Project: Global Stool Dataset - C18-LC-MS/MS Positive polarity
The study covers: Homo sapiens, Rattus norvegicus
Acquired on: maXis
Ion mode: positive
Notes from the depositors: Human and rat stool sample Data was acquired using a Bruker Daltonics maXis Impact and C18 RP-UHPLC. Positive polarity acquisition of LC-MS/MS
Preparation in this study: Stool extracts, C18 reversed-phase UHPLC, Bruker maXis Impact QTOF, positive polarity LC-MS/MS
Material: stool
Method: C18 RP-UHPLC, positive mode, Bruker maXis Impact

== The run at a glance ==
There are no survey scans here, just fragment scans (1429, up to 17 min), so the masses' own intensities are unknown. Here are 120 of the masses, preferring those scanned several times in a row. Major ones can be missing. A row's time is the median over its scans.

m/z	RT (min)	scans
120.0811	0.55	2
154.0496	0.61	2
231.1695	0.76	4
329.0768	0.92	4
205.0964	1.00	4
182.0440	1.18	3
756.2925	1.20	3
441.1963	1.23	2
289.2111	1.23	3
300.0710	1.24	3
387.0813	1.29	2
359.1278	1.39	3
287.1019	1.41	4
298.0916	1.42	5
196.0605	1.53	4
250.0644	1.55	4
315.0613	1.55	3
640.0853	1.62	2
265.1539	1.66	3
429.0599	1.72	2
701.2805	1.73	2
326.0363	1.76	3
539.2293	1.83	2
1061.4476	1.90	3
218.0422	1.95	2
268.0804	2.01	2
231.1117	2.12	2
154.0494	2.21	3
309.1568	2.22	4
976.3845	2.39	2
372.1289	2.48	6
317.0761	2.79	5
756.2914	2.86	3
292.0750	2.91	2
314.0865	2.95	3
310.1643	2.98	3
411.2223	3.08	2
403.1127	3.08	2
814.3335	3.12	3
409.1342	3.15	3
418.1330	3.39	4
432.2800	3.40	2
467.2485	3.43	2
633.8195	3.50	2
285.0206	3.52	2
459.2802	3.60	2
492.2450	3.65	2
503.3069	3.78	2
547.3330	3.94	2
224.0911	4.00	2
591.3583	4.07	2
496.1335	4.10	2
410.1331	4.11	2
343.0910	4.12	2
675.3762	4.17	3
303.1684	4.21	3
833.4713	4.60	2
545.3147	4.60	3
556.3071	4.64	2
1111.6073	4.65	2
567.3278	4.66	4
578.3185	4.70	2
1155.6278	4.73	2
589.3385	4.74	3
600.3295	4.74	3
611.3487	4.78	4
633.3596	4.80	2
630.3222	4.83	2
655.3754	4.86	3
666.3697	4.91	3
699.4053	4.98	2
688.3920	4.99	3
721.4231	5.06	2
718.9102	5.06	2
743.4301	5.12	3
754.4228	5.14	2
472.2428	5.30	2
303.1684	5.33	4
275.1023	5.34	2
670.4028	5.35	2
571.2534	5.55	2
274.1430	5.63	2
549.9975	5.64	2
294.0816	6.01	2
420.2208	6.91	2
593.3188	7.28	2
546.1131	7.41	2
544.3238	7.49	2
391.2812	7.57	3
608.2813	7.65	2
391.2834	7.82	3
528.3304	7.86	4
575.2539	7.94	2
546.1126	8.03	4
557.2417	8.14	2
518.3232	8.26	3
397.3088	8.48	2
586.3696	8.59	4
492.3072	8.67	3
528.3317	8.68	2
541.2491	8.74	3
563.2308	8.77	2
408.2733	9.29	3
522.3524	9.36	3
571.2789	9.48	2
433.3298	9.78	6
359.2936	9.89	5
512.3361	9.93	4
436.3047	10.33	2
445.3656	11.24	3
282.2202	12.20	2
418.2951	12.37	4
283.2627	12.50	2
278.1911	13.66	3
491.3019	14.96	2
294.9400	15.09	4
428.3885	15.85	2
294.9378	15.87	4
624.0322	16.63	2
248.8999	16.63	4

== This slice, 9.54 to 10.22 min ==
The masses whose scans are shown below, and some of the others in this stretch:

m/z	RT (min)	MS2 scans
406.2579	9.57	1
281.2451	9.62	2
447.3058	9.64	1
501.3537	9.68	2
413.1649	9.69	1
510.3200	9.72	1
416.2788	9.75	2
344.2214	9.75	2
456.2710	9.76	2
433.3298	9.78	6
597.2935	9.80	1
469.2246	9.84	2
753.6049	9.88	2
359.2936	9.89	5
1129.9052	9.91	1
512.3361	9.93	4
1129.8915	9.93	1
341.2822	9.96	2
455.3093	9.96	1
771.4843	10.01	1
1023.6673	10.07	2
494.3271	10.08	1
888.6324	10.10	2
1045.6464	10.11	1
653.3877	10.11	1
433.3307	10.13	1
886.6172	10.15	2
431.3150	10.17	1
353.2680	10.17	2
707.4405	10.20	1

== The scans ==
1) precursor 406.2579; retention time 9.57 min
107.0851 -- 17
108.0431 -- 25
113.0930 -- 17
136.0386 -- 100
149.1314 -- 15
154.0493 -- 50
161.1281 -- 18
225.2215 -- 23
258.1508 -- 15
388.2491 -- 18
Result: Best ion formula, uncertain: C23H36NO5+. Confidence 0.79.
Annotated peaks:
- m/z 107.0851 C8H11+
- m/z 108.0431 C6H6NO+
- m/z 136.0386 C7H6NO2+
- m/z 149.1314 C11H17+
- m/z 154.0493 C7H8NO3+
- m/z 225.2215 C15H29O+ (C8H7NO4 lost)
- m/z 388.2491 C23H34NO4+ (H2O lost)
Ranked candidates for C23H35NO5 [M+H]+:
- CCCCCCCCCCCCCC(=O)CC(=O)OCc1cccc([N+](=O)[O-])c1 (in silico), p=0.12
- ircinialactam C, CC(=CCCC1=CCN(CC(=O)O)C1=O)CCC=C(C)CCCC(C)CC(=O)O, p=0.03
- none of these, p=0.85

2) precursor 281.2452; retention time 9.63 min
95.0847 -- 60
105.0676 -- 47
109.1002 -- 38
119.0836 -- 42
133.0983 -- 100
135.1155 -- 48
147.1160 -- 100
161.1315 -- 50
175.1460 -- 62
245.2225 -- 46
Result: The ion is C18H33O2+. Confidence 1.00.
Annotated peaks:
- m/z 95.0847 C7H11+ (C11H22O2 lost)
- m/z 105.0676 C8H9+
- m/z 109.1002 C8H13+ (C10H20O2 lost)
- m/z 119.0836 C9H11+
- m/z 135.1155 C10H15+ (C8H18O2 lost)
- m/z 147.1160 C11H15+
- m/z 245.2225 C18H29+ (2 H2O lost)

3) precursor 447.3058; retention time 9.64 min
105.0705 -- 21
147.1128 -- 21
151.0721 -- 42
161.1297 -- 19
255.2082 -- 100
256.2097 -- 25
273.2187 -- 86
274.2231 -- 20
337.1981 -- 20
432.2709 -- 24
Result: Best ion formula, uncertain: C27H43O5+. A better scan would help confirm this. Some main peaks are unassigned, so the spectrum may be mixed.

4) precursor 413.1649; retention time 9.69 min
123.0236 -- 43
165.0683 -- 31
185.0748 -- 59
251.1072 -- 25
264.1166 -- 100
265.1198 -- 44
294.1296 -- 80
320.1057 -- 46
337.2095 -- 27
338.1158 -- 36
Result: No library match. Candidate ion formulas, none certain: C21H25N4O3S+, score 0.10.

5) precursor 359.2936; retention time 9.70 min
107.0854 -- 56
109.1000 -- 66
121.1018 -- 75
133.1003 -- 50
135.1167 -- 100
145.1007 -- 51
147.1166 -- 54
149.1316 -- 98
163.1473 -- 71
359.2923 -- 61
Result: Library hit: Lithocholic acid; C24H40O3; [M+H-H2O]+; CC(CCC(=O)O)C1CCC2C3CCC4CC(O)CCC4(C)C3CCC12C.
Annotated peaks:
- m/z 107.0854 C8H11+
- m/z 109.1000 C8H13+
- m/z 121.1018 C9H13+
- m/z 133.1003 C10H13+
- m/z 135.1167 C10H15+
- m/z 145.1007 C11H13+
- m/z 147.1166 C11H15+
- m/z 149.1316 C11H17+
- m/z 163.1473 C12H19+ (C12H20O2 lost)
- m/z 359.2923 C24H39O2+ (precursor)

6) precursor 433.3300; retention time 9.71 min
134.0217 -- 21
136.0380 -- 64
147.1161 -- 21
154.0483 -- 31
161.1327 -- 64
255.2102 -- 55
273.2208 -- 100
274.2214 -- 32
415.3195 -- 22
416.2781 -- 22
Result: The ion is C27H45O4+. Confidence 0.91.
Annotated peaks:
- m/z 147.1161 C11H15+
- m/z 161.1327 C12H17+
- m/z 255.2102 C19H27+ (C8H18O4 lost)
- m/z 273.2208 C19H29O+ (C8H16O3 lost)
- m/z 415.3195 C27H43O3+ (H2O lost)
Ranked candidates for C27H44O4 [M+H]+:
- CC1COC2(OC3CC4C5CCC6CC(O)CCC6(C)C5CCC4(C)C3C2C)C(O)C1, p=0.05
- CC1COC(C2(O)OC3CC4C5CCC6CC(O)CCC6(C)C5CCC4(C)C3C2C)C1, p=0.04
- Barbourgenin, CC1C2C(CC3C4CCC5CC(O)CCC5(C)C4CCC32C)OC12CCC(CO)CO2, p=0.03
- none of these, p=0.88

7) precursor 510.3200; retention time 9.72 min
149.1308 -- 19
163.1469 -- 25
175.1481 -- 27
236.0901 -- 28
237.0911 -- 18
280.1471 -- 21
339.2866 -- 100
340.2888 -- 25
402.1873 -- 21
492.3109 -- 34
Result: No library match. Candidate ion formulas, none certain: C24H49NO8P+, score 0.78. The first would be C24H48NO8P as [M+H]+. Under C24H49NO8P+: peaks explained: 492.3109 C24H47NO7P+, 339.2866 C21H39O3+, 237.0911 C16H13O2+, 236.0901 C12H14NO4+, 175.1481 C13H19+, 163.1469 C12H19+, 149.1308 C11H17+. Losses from the precursor: H2O to 492.3109.

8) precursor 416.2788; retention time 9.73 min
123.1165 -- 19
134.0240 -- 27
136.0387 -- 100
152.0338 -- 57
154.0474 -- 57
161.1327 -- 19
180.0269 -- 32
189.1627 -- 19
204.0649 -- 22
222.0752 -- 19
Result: Likely formula C25H37NO4 ([M+H]+, ion C25H38NO4+). Confidence 0.87.
Annotated peaks:
- m/z 123.1165 C9H15+
- m/z 134.0240 C7H4NO2+
- m/z 136.0387 C7H6NO2+
- m/z 152.0338 C7H6NO3+
- m/z 154.0474 C7H8NO3+
- m/z 161.1327 C12H17+
- m/z 180.0269 C8H6NO4+
- m/z 189.1627 C14H21+
- m/z 204.0649 C11H10NO3+
- m/z 222.0752 C11H12NO4+ (C14H26 lost)

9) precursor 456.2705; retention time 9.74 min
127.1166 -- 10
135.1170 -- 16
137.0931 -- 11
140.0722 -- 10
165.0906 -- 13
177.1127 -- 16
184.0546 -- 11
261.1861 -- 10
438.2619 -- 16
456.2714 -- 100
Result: The ion is C25H39NNaO5+. This ion alone may not settle the call.

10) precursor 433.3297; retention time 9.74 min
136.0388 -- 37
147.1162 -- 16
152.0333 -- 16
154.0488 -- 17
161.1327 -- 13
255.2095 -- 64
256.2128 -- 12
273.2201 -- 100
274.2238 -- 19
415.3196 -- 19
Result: The ion is C27H45O4+. Confidence 0.91.
Annotated peaks:
- m/z 147.1162 C11H15+
- m/z 161.1327 C12H17+
- m/z 255.2095 C19H27+ (C8H18O4 lost)
- m/z 273.2201 C19H29O+ (C8H16O3 lost)
- m/z 415.3196 C27H43O3+ (H2O lost)
Ranked candidates for C27H44O4 [M+H]+:
- CC1COC(C2(O)OC3CC4C5CCC6CC(O)CCC6(C)C5CCC4(C)C3C2C)C1, p=0.20
- Barbourgenin, CC1C2C(CC3C4CCC5CC(O)CCC5(C)C4CCC32C)OC12CCC(CO)CO2, p=0.08
- CC1COC2(OC3CC4C5CCC6CC(O)CCC6(C)C5CCC4(C)C3C2C)C(O)C1, p=0.07
- CC1COC2(OC3CC4C5CCC6CC(O)CCC6(C)C5CCC4(C)C3C2C)C1CO, p=0.04
- none of these, p=0.61

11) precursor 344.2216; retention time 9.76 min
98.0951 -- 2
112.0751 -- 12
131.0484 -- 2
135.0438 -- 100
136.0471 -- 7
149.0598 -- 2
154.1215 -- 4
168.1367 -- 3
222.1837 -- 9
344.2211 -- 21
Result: Level 2: Piperolein B | C21H29NO3 | [M+H]+ | O=C(CCCCCCC=Cc1ccc2c(c1)OCO2)N1CCCCC1.
Annotated peaks:
- m/z 98.0951 C6H12N+
- m/z 112.0751 C6H10NO+ (*C(=O)N1CCCCC1)
- m/z 131.0484 C9H7O+
- m/z 135.0438 C8H7O2+
- m/z 154.1215 C9H16NO+ (*CCCC(=O)N1CCCCC1)
- m/z 222.1837 C14H24NO+ (*C=CCCCCCCC(=O)N1CCCCC1)
- m/z 344.2211 C21H30NO3+ (precursor)

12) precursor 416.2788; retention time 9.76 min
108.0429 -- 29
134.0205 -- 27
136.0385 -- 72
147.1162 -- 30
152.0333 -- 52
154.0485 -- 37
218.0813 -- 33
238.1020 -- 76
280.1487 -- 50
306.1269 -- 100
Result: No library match. Formula: undetermined.

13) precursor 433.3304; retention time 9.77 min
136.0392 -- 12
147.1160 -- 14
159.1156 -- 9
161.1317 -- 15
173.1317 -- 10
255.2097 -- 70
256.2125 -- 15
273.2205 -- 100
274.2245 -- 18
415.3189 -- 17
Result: Likely formula C27H44O4 ([M+H]+, ion C27H45O4+). Confidence 0.96.
Annotated peaks:
- m/z 147.1160 C11H15+
- m/z 159.1156 C12H15+
- m/z 161.1317 C12H17+
- m/z 173.1317 C13H17+
- m/z 255.2097 C19H27+ (C8H18O4 lost)
- m/z 273.2205 C19H29O+ (C8H16O3 lost)
- m/z 415.3189 C27H43O3+ (H2O lost)

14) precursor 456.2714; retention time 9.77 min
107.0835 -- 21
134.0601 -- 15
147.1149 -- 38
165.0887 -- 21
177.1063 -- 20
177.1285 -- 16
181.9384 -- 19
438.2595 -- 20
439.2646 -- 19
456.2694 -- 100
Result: Likely formula C25H39NO5 ([M+Na]+, ion C25H39NNaO5+). This ion alone may not settle the call. Confidence 0.89.
Annotated peaks:
- m/z 134.0601 C8H8NO+
- m/z 438.2595 C25H37NNaO4+ (H2O lost)
- m/z 456.2694 C25H39NNaO5+ (precursor)

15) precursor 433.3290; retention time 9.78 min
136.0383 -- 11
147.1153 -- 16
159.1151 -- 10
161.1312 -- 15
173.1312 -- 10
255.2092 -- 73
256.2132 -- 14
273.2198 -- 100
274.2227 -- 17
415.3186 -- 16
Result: [M+H]+ of C27H44O4; a weak lead is Barbourgenin, CC1C2C(CC3C4CCC5CC(O)CCC5(C)C4CCC32C)OC12CCC(CO)CO2 or something close to it. Confidence 0.50.
Annotated peaks:
- m/z 147.1153 C11H15+
- m/z 159.1151 C12H15+
- m/z 161.1312 C12H17+
- m/z 173.1312 C13H17+
- m/z 255.2092 C19H27+ (C8H18O4 lost)
- m/z 273.2198 C19H29O+ (C8H16O3 lost)
- m/z 415.3186 C27H43O3+ (H2O lost)

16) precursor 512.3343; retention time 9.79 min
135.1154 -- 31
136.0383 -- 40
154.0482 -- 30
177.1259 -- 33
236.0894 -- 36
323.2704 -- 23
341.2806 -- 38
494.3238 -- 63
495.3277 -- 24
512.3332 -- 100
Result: Likely formula C31H45NO5 ([M+H]+, ion C31H46NO5+). Confidence 0.96.
Annotated peaks:
- m/z 135.1154 C10H15+
- m/z 136.0383 C7H6NO2+
- m/z 154.0482 C7H8NO3+
- m/z 177.1259 C12H17O+
- m/z 236.0894 C12H14NO4+
- m/z 323.2704 C24H35+ (C7H11NO5 lost)
- m/z 341.2806 C24H37O+ (C7H9NO4 lost)
- m/z 494.3238 C31H44NO4+ (H2O lost)
- m/z 512.3332 C31H46NO5+ (precursor)
Ranked candidates for C31H45NO5 [M+H]+:
- CC(CCC(=O)Nc1ccc(O)c(C(=O)O)c1)C1CCC2C3CCC4CC(O)CCC4(C)C3CCC12C (in silico), p=0.20
- CC(CCC(=O)Nc1ccc(O)c(C(=O)O)c1)C1CCC2C3C(O)CC4CCCCC4(C)C3CCC12C, p=0.05
- none of these, p=0.75

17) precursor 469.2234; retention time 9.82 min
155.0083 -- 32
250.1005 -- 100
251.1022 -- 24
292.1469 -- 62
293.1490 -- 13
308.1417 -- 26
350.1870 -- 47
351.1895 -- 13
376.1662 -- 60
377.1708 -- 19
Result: Likely formula C30H29FN2O2 ([M+H]+, ion C30H30FN2O2+). A better scan would help confirm this. Confidence 0.71.
Annotated peaks:
- m/z 250.1005 C17H13FN+
- m/z 292.1469 C20H19FN+ (C10H11NO2 lost)
Ranked candidates for C30H29FN2O2 [M+H]+:
- CC(C)c1c(C(=O)Nc2ccccc2)c(-c2ccccc2)c(-c2ccc(F)cc2)n1CCCC=O (in silico), p=0.12
- none of these, p=0.88

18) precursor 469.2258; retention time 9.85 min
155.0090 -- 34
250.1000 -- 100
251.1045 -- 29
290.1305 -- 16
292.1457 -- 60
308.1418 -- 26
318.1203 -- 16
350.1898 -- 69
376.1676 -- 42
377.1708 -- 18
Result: Likely formula C30H29FN2O2 ([M+H]+, ion C30H30FN2O2+). Confidence 0.76.
Annotated peaks:
- m/z 250.1000 C17H13FN+
- m/z 290.1305 C20H17FN+ (C10H13NO2 lost)
- m/z 292.1457 C20H19FN+ (C10H11NO2 lost)
Ranked candidates for C30H29FN2O2 [M+H]+:
- CC(C)c1c(C(=O)Nc2ccccc2)c(-c2ccccc2)c(-c2ccc(F)cc2)n1CCCC=O (in silico), p=0.19
- none of these, p=0.81

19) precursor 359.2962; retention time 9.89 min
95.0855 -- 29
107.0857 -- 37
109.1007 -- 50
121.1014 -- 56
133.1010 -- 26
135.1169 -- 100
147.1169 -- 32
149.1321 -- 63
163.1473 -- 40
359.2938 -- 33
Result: The ion is C24H39O2+. Confidence 1.00.
Annotated peaks:
- m/z 95.0855 C7H11+
- m/z 107.0857 C8H11+
- m/z 109.1007 C8H13+
- m/z 121.1014 C9H13+
- m/z 133.1010 C10H13+
- m/z 135.1169 C10H15+
- m/z 147.1169 C11H15+
- m/z 149.1321 C11H17+
- m/z 163.1473 C12H19+ (C12H20O2 lost)
- m/z 359.2938 C24H39O2+ (precursor)

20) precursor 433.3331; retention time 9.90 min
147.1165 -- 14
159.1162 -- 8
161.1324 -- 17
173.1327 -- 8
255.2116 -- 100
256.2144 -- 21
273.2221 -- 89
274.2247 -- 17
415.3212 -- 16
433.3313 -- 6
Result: [M+H]+ of C27H44O4; a weak lead is Barbourgenin, CC1C2C(CC3C4CCC5CC(O)CCC5(C)C4CCC32C)OC12CCC(CO)CO2 or something close to it. Confidence 0.50.
Annotated peaks:
- m/z 147.1165 C11H15+
- m/z 159.1162 C12H15+
- m/z 161.1324 C12H17+
- m/z 173.1327 C13H17+
- m/z 255.2116 C19H27+ (C8H18O4 lost)
- m/z 273.2221 C19H29O+ (C8H16O3 lost)
- m/z 415.3212 C27H43O3+ (H2O lost)
- m/z 433.3313 C27H45O4+ (precursor)

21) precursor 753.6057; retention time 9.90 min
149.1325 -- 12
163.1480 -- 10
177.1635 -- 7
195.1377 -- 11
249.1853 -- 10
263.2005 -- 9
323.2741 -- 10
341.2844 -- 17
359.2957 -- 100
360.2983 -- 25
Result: Appears at about the same time as scan 5, and together they fit one molecule, C24H40O3, as [M+H-H2O]+ there and [2M+H]+ here. So this ion is probably C48H81O6+.
Annotated peaks:
- m/z 149.1325 C11H17+
- m/z 163.1480 C12H19+
- m/z 177.1635 C13H21+
- m/z 195.1377 C12H19O2+
- m/z 249.1853 C16H25O2+
- m/z 263.2005 C17H27O2+
- m/z 323.2741 C24H35+
- m/z 341.2844 C24H37O+
- m/z 359.2957 C24H39O2+

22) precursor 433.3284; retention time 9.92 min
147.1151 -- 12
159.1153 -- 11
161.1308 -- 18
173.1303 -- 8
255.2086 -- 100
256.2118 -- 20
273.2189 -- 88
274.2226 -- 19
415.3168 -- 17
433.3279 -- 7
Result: [M+H]+ of C27H44O4; a weak lead is Barbourgenin, CC1C2C(CC3C4CCC5CC(O)CCC5(C)C4CCC32C)OC12CCC(CO)CO2 or something close to it. Confidence 0.50.
Annotated peaks:
- m/z 147.1151 C11H15+
- m/z 159.1153 C12H15+
- m/z 161.1308 C12H17+
- m/z 173.1303 C13H17+
- m/z 255.2086 C19H27+ (C8H18O4 lost)
- m/z 273.2189 C19H29O+ (C8H16O3 lost)
- m/z 415.3168 C27H43O3+ (H2O lost)
- m/z 433.3279 C27H45O4+ (precursor)

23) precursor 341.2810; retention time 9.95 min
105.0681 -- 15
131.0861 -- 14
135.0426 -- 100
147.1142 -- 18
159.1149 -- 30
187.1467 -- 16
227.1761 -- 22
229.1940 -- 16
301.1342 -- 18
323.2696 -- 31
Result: The ion is C24H37O+. Confidence 0.92.
Annotated peaks:
- m/z 105.0681 C8H9+
- m/z 131.0861 C10H11+
- m/z 159.1149 C12H15+ (C12H22O lost)
- m/z 187.1467 C14H19+ (C10H18O lost)
- m/z 227.1761 C17H23+ (C7H14O lost)
- m/z 229.1940 C17H25+ (C7H12O lost)
- m/z 323.2696 C24H35+ (H2O lost)
Ranked candidates for C24H40O3 [M+H-2H2O]+:
- CC(CCCO)C1CCC2C3CCC4CC(O)CCC4(C)C3CC(=O)C12C, p=0.05
- CC(CCC=O)C1CCC2C3C(O)CC4CCCCC4(C)C3CC(O)C12C, p=0.05
- none of these, p=0.90

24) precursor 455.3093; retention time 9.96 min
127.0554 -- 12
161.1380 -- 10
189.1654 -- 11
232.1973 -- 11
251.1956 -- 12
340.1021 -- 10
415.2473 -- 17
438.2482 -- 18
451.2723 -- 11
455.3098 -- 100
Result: Best ion formula, uncertain: C27H44NaO4+. A better scan would help confirm this.

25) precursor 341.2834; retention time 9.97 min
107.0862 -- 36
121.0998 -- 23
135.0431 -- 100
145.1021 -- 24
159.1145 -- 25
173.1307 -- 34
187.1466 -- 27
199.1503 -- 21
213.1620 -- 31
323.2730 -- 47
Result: The ion is C24H37O+. Confidence 0.92.
Annotated peaks:
- m/z 107.0862 C8H11+
- m/z 121.0998 C9H13+
- m/z 145.1021 C11H13+ (C13H24O lost)
- m/z 159.1145 C12H15+ (C12H22O lost)
- m/z 173.1307 C13H17+ (C11H20O lost)
- m/z 187.1466 C14H19+ (C10H18O lost)
- m/z 213.1620 C16H21+ (C8H16O lost)
- m/z 323.2730 C24H35+ (H2O lost)

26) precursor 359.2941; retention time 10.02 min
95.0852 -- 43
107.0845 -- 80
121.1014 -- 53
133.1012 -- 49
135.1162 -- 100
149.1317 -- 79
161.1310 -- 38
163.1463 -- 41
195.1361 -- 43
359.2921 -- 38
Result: Level 2: Lithocholic acid | C24H40O3 | [M+H-H2O]+ | CC(CCC(=O)O)C1CCC2C3CCC4CC(O)CCC4(C)C3CCC12C.
Annotated peaks:
- m/z 95.0852 C7H11+
- m/z 107.0845 C8H11+
- m/z 121.1014 C9H13+
- m/z 133.1012 C10H13+
- m/z 135.1162 C10H15+
- m/z 149.1317 C11H17+
- m/z 161.1310 C12H17+ (C12H22O2 lost)
- m/z 163.1463 C12H19+ (C12H20O2 lost)
- m/z 195.1361 C12H19O2+ (C12H20 lost)
- m/z 359.2921 C24H39O2+ (precursor)

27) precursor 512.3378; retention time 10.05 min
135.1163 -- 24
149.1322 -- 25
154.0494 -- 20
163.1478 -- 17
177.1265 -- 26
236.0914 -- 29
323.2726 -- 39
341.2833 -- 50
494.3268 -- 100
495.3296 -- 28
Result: The ion is C31H46NO5+. Confidence 0.98.
Annotated peaks:
- m/z 135.1163 C10H15+
- m/z 149.1322 C11H17+
- m/z 154.0494 C7H8NO3+
- m/z 163.1478 C12H19+
- m/z 177.1265 C12H17O+
- m/z 236.0914 C12H14NO4+
- m/z 323.2726 C24H35+ (C7H11NO5 lost)
- m/z 341.2833 C24H37O+ (C7H9NO4 lost)
- m/z 494.3268 C31H44NO4+ (H2O lost)

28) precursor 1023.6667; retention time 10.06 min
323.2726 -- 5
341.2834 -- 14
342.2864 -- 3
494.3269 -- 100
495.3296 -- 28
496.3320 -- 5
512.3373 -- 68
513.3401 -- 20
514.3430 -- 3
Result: Best ion formula, uncertain: C62H91N2O10+. Confidence 0.90.
Annotated peaks:
- m/z 323.2726 C24H35+
- m/z 341.2834 C24H37O+

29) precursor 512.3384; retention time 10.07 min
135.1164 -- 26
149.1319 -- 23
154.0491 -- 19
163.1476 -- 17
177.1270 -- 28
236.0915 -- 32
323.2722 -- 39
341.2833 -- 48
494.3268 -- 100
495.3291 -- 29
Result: The ion is C31H46NO5+. Confidence 0.98.
Annotated peaks:
- m/z 135.1164 C10H15+
- m/z 149.1319 C11H17+
- m/z 154.0491 C7H8NO3+
- m/z 163.1476 C12H19+
- m/z 177.1270 C12H17O+
- m/z 236.0915 C12H14NO4+
- m/z 323.2722 C24H35+ (C7H11NO5 lost)
- m/z 341.2833 C24H37O+ (C7H9NO4 lost)
- m/z 494.3268 C31H44NO4+ (H2O lost)

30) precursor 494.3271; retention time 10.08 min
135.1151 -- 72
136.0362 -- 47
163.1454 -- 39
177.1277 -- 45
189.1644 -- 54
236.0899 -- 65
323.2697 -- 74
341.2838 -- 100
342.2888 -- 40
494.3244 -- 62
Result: Best ion formula, uncertain: C28H48NO4S+. Confidence 0.79.
Annotated peaks:
- m/z 135.1151 C10H15+
- m/z 177.1277 C12H17O+
- m/z 236.0899 C12H14NO4+
- m/z 323.2697 C24H35+
- m/z 494.3244 C28H48NO4S+ (precursor)

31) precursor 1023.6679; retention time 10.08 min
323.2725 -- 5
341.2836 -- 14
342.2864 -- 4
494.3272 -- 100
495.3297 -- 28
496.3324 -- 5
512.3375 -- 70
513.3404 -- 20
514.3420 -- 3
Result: Best ion formula, uncertain: C62H91N2O10+. Confidence 0.90.
Annotated peaks:
- m/z 323.2725 C24H35+
- m/z 341.2836 C24H37O+

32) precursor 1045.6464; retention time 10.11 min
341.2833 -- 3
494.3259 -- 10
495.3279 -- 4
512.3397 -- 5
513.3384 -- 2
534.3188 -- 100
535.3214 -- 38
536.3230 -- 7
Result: The ion is C62H90N2NaO10+. This ion alone may not settle the call. Some main peaks are unassigned, so the spectrum may be mixed.

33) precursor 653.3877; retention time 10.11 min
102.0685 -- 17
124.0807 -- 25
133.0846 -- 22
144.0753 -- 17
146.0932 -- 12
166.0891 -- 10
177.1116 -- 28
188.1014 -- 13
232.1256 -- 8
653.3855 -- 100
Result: Likely formula C33H58O11 ([M+Na]+, ion C33H58NaO11+). This ion alone may not settle the call. Confidence 0.84.
Annotated peaks:
- m/z 133.0846 C6H13O3+
- m/z 177.1116 C8H17O4+
- m/z 653.3855 C33H58NaO11+ (precursor)

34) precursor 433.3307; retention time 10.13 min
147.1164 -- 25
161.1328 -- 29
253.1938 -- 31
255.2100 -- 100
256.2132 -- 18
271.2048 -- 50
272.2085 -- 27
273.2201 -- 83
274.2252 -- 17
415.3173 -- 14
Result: Likely formula C27H44O4 ([M+H]+, ion C27H45O4+). Confidence 0.88.
Annotated peaks:
- m/z 147.1164 C11H15+
- m/z 161.1328 C12H17+
- m/z 255.2100 C19H27+ (C8H18O4 lost)
- m/z 271.2048 C19H27O+ (C8H18O3 lost)
- m/z 273.2201 C19H29O+ (C8H16O3 lost)
- m/z 415.3173 C27H43O3+ (H2O lost)

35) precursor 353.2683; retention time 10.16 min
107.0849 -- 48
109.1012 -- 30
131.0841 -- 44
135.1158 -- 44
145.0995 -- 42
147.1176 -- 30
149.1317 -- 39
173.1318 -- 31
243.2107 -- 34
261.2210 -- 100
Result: Likely formula C21H36O4 ([M+H]+, ion C21H37O4+). Confidence 0.92.
Annotated peaks:
- m/z 107.0849 C8H11+
- m/z 109.1012 C8H13+
- m/z 131.0841 C10H11+
- m/z 135.1158 C10H15+
- m/z 145.0995 C11H13+
- m/z 147.1176 C11H15+
- m/z 149.1317 C11H17+
- m/z 173.1318 C13H17+
- m/z 243.2107 C18H27+
- m/z 261.2210 C18H29O+ (C3H8O3 lost)

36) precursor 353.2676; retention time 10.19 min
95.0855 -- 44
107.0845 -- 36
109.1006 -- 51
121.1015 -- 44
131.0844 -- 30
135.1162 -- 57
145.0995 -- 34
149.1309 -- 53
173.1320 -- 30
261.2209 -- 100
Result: A weak lead: MG 18:3, C21H36O4, [M+H]+. Confidence 0.51.
Annotated peaks:
- m/z 95.0855 C7H11+
- m/z 107.0845 C8H11+
- m/z 109.1006 C8H13+
- m/z 121.1015 C9H13+
- m/z 131.0844 C10H11+
- m/z 135.1162 C10H15+
- m/z 145.0995 C11H13+
- m/z 149.1309 C11H17+
- m/z 173.1320 C13H17+
- m/z 261.2209 C18H29O+ (C3H8O3 lost)

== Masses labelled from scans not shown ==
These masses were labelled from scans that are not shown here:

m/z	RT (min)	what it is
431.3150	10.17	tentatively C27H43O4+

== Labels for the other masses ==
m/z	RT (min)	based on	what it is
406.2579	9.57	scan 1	tentatively C23H36NO5+
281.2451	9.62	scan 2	C18H33O2+
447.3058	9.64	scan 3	tentatively C27H43O5+ (the spectrum may be mixed)
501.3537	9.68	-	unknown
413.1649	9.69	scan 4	unknown
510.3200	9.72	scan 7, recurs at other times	unknown (perhaps background, or a peak's tail)
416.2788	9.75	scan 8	probably C25H37NO4 [M+H]+
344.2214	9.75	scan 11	putatively Piperolein B, C21H29NO3 [M+H]+
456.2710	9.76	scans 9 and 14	probably C25H39NO5 [M+Na]+
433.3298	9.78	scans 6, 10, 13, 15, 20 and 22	tentatively Barbourgenin or an isomer, C27H44O4 [M+H]+
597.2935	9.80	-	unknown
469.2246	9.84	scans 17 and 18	probably C30H29FN2O2 [M+H]+
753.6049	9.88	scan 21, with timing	probably [2M+H]+ of the molecule that gives 359.2936 (putatively Lithocholic acid)
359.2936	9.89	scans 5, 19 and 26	putatively Lithocholic acid, C24H40O3 [M+H-H2O]+
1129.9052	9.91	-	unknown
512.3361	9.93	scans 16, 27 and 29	probably C31H45NO5 [M+H]+
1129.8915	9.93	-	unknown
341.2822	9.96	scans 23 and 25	C24H37O+
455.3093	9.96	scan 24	tentatively C27H44NaO4+
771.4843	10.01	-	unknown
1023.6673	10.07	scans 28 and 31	tentatively C62H91N2O10+
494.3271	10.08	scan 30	tentatively C28H48NO4S+
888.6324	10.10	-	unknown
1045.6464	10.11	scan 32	probably C62H90N2NaO10+ (the spectrum may be mixed)
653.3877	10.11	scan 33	probably C33H58O11 [M+Na]+
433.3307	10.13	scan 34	probably C27H44O4 [M+H]+
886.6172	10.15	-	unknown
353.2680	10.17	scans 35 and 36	tentatively MG 18:3, C21H36O4 [M+H]+
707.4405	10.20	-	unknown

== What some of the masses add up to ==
- At 9.89 min, 2 masses probably come from one molecule, putatively Lithocholic acid (C24H40O3): 359.2936 [M+H-H2O]+ and 753.6049 [2M+H]+.